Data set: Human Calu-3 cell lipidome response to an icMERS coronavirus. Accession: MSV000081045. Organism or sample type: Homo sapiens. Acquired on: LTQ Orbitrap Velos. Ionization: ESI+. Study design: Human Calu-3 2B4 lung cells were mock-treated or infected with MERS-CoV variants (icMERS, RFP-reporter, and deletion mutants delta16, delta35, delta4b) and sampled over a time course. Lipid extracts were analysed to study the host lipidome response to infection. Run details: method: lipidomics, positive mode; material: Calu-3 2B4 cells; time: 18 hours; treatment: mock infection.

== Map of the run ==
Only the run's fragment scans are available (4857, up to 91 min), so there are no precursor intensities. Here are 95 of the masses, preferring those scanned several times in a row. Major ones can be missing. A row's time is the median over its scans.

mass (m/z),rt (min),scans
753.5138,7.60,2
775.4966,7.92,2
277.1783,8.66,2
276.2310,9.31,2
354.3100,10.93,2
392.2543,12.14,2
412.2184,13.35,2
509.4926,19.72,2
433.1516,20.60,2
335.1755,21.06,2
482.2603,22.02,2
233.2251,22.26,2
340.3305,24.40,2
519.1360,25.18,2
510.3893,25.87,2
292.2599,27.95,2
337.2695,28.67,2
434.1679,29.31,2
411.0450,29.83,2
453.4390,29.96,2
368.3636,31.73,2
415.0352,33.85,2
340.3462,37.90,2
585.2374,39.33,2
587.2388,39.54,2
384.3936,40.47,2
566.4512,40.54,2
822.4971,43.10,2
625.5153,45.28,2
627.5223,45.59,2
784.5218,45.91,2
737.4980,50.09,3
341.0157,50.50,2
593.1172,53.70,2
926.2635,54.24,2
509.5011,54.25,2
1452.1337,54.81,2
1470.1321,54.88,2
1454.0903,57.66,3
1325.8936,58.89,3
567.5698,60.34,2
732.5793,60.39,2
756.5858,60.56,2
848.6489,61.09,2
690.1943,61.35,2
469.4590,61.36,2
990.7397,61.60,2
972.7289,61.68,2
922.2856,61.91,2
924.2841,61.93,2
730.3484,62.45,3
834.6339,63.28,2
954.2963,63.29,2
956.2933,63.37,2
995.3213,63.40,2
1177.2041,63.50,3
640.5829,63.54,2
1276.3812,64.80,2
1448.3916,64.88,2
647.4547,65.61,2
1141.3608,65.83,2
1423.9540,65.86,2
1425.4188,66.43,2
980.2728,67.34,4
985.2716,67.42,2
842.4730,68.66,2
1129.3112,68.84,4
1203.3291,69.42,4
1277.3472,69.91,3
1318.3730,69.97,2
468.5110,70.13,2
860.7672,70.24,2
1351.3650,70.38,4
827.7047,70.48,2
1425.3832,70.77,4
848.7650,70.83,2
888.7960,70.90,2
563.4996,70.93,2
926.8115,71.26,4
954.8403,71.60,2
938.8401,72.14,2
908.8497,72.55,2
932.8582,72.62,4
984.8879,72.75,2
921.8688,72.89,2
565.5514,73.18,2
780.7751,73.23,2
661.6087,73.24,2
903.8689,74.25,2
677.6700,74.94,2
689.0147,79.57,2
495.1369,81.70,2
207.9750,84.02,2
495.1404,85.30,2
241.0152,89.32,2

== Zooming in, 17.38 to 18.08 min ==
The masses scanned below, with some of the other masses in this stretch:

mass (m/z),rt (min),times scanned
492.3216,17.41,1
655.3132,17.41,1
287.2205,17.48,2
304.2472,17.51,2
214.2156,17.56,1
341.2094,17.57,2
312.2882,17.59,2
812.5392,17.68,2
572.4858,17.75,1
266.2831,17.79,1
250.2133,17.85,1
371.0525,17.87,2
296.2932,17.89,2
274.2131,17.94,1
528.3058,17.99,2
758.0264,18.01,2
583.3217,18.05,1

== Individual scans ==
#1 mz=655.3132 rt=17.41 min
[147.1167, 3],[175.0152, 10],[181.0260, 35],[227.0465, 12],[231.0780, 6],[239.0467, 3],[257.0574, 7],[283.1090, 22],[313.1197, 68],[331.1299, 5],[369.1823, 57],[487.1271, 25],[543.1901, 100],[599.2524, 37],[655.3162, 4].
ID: Formula candidates: C40H44N2NaO5+ 0.18. Precursor loses C4H8 to 599.2524.

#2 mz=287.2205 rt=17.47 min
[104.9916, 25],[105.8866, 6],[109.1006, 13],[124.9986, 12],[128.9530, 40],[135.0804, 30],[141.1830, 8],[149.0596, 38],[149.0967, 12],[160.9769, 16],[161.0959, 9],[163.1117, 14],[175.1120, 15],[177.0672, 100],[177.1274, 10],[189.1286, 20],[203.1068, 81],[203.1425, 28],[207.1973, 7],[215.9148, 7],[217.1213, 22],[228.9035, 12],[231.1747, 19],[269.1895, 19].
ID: Ion formula probably C16H31O4+. This scan alone may not settle the call.

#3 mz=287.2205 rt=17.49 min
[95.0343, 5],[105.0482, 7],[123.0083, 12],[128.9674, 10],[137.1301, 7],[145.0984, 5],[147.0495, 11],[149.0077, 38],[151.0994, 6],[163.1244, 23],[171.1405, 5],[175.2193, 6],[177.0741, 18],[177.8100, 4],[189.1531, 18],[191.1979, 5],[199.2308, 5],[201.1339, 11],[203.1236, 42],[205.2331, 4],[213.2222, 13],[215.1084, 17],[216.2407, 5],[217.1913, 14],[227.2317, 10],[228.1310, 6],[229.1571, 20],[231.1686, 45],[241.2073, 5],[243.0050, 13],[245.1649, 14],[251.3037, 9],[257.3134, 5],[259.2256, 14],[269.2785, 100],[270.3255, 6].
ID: Ion formula probably C16H31O4+. This scan alone may not settle the call. Much of the strong signal is not assigned to this ion.

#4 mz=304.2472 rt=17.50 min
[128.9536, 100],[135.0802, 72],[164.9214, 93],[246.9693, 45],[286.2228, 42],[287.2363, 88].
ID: Ion formula probably C16H34NO4+. This scan alone may not settle the call.

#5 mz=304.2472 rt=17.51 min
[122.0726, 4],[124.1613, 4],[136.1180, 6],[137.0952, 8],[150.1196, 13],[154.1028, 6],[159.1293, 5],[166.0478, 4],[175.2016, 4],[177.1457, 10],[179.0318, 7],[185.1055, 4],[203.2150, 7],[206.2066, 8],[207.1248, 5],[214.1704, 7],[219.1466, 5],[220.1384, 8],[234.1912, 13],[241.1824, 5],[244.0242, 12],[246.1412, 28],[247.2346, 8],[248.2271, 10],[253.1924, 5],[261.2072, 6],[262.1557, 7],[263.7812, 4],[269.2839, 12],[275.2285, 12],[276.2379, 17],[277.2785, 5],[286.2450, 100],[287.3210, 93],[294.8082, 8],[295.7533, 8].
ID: Ion formula probably C16H34NO4+. This scan alone may not settle the call. Much of the strong signal is not assigned to this ion.

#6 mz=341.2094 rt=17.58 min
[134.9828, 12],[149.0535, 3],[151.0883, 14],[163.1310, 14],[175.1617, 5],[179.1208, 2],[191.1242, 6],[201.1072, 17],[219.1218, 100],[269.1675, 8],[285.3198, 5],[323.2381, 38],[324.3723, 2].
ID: Ion formula C22H29O3+; adduct and structure open. This scan alone may not settle the call. Much of the strong signal is not assigned to this ion.

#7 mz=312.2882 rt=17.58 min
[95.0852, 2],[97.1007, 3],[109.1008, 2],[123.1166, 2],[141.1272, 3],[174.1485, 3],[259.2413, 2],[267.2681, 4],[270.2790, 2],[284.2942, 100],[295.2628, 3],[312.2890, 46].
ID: Ion formula C19H38NO2+; adduct and structure open. (p = 1.00).
Peaks:
267.2681 C18H35O+ loss of CH3NO
284.2942 C18H38NO+ loss of CO
312.2890 precursor

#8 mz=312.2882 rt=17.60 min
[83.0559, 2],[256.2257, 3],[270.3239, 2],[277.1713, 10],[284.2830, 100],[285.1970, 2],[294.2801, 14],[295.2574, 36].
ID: Ion formula C19H38NO2+; adduct and structure open. This scan alone may not settle the call. Much of the strong signal is not assigned to this ion.

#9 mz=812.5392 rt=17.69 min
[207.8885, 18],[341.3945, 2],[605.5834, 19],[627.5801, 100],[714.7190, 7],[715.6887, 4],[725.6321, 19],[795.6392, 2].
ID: Ion formula probably C44H79NO10P+. This scan alone may not settle the call.

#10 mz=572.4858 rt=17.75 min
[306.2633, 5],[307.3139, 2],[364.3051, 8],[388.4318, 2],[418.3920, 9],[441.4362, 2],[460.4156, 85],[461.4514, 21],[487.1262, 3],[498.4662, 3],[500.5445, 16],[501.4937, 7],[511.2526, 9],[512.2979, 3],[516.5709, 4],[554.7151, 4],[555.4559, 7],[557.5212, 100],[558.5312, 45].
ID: Ion formula probably C33H66NO6+.

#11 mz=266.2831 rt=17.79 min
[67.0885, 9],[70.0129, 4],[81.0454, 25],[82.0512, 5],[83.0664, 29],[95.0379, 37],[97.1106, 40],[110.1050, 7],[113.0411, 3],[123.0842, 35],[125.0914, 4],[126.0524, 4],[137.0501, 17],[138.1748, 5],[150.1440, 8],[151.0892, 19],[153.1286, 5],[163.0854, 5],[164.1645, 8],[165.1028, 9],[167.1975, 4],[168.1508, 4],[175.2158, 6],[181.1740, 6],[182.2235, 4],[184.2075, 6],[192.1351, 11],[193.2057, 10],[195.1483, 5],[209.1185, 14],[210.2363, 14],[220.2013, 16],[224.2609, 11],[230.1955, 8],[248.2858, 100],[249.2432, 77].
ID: Ion formula probably C18H36N+. Much of the strong signal is not assigned to this ion.

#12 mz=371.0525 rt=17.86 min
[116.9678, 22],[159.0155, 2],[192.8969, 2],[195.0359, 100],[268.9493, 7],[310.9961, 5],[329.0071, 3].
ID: Reads as metal adduct ion. (p = 0.78)

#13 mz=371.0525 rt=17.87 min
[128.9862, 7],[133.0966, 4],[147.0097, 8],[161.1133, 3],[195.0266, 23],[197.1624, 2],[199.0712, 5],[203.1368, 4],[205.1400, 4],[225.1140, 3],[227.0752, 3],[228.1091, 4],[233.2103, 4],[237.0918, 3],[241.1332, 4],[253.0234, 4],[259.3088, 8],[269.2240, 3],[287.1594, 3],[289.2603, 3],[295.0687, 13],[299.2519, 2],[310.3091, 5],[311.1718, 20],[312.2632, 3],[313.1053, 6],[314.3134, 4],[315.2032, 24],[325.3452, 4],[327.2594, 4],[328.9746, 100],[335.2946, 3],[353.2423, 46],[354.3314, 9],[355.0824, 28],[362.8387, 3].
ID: Reads as metal adduct ion. This scan alone may not settle the call. (p = 0.76)

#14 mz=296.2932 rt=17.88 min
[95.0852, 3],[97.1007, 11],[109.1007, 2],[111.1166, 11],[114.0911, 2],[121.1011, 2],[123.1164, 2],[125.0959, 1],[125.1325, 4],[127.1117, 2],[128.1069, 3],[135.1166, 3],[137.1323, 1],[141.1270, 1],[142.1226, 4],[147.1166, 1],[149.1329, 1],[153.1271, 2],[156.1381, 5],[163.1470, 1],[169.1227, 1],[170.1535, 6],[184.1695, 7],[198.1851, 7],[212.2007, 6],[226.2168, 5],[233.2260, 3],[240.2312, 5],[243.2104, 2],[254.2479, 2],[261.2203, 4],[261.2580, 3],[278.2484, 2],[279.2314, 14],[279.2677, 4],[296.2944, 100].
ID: Ion formula C19H38NO+; adduct and structure open. (p = 1.00).
Peaks:
95.0852 C7H11+
97.1007 C7H13+
109.1007 C8H13+
111.1166 C8H15+
114.0911 C6H12NO+
121.1011 C9H13+
123.1164 C9H15+
125.0959 C8H13O+
125.1325 C9H17+
127.1117 C8H15O+
128.1069 C7H14NO+
135.1166 C10H15+
137.1323 C10H17+
141.1270 C9H17O+
142.1226 C8H16NO+
147.1166 C11H15+
149.1329 C11H17+
153.1271 C10H17O+
156.1381 C9H18NO+
170.1535 C10H20NO+
184.1695 C11H22NO+
198.1851 C12H24NO+ loss of C7H14
212.2007 C13H26NO+ loss of C6H12
226.2168 C14H28NO+ loss of C5H10
233.2260 C17H29+
240.2312 C15H30NO+ loss of C4H8
254.2479 C16H32NO+ loss of C3H6
261.2580 C19H33+ loss of H2O + NH3
279.2677 C19H35O+ loss of NH3
296.2944 precursor

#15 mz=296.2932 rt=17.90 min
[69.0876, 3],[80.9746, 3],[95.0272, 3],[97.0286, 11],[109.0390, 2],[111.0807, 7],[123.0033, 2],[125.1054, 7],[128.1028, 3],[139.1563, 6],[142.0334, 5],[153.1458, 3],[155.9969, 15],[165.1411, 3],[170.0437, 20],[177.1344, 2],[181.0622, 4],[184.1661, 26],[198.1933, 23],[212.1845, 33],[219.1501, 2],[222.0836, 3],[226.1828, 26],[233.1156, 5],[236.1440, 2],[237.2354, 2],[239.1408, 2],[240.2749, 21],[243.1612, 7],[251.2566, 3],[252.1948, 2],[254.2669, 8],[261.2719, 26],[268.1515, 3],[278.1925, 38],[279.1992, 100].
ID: Ion formula C19H38NO+; adduct and structure open. This scan alone may not settle the call. Much of the strong signal is not assigned to this ion.

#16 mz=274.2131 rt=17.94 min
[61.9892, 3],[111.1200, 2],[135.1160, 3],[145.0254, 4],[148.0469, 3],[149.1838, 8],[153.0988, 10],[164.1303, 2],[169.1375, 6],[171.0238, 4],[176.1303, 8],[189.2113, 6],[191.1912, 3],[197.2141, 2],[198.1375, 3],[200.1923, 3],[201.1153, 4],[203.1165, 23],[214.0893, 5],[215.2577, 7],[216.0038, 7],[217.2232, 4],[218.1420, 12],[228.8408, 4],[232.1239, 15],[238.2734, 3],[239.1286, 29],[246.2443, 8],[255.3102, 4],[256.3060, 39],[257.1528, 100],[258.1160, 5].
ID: Ion formula C16H29NNaO+; adduct and structure open. Another ion of the same compound would help confirm this. Much of the strong signal is not assigned to this ion.

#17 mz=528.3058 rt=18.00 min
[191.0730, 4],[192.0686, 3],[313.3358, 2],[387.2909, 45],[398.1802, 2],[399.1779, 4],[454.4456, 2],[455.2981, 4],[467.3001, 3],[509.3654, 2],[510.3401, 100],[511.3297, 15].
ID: lysophosphatidylethanolamine; LPE 22:5; C27H46NO7P; [M+H]+.

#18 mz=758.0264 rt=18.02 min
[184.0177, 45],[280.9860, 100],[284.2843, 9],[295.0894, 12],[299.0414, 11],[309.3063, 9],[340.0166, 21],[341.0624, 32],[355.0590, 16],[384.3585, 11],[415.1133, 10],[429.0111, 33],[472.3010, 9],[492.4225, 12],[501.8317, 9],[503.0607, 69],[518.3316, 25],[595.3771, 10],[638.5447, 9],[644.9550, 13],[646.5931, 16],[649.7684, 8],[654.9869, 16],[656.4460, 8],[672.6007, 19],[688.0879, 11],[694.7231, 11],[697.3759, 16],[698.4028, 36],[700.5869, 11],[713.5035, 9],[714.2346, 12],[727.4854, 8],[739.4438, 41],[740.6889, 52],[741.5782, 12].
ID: Reads as siloxane background ion. This scan alone may not settle the call. (p = 0.93)

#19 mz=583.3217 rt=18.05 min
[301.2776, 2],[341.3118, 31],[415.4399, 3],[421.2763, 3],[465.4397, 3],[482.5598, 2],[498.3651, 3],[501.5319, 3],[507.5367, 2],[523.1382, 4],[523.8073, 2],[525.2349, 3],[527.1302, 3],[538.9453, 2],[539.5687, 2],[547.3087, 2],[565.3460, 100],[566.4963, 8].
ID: Ion formula probably C27H52O11P+. Much of the strong signal is not assigned to this ion.

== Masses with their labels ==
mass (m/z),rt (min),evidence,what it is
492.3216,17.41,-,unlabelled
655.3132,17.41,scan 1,unlabelled
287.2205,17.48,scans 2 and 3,tentatively C16H31O4+
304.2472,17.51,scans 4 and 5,tentatively C16H34NO4+
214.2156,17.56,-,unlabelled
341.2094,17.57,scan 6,probably C22H29O3+ (the spectrum may be mixed)
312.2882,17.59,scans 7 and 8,C19H38NO2+
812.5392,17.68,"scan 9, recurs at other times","tentatively C44H79NO10P+ (perhaps background, or a peak's tail)"
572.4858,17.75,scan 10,tentatively C33H66NO6+
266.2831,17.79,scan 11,tentatively C18H36N+ (the spectrum may be mixed)
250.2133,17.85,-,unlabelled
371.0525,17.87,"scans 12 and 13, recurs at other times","probably a metal adduct ion (perhaps background, or a peak's tail)"
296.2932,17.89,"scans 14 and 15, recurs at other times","C19H38NO+ (perhaps background, or a peak's tail)"
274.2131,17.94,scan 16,probably C16H29NNaO+ (the spectrum may be mixed)
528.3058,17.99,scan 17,"LPE 22:5, C27H46NO7P [M+H]+"
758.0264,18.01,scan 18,probably a siloxane background ion
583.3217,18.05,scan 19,tentatively C27H52O11P+ (the spectrum may be mixed)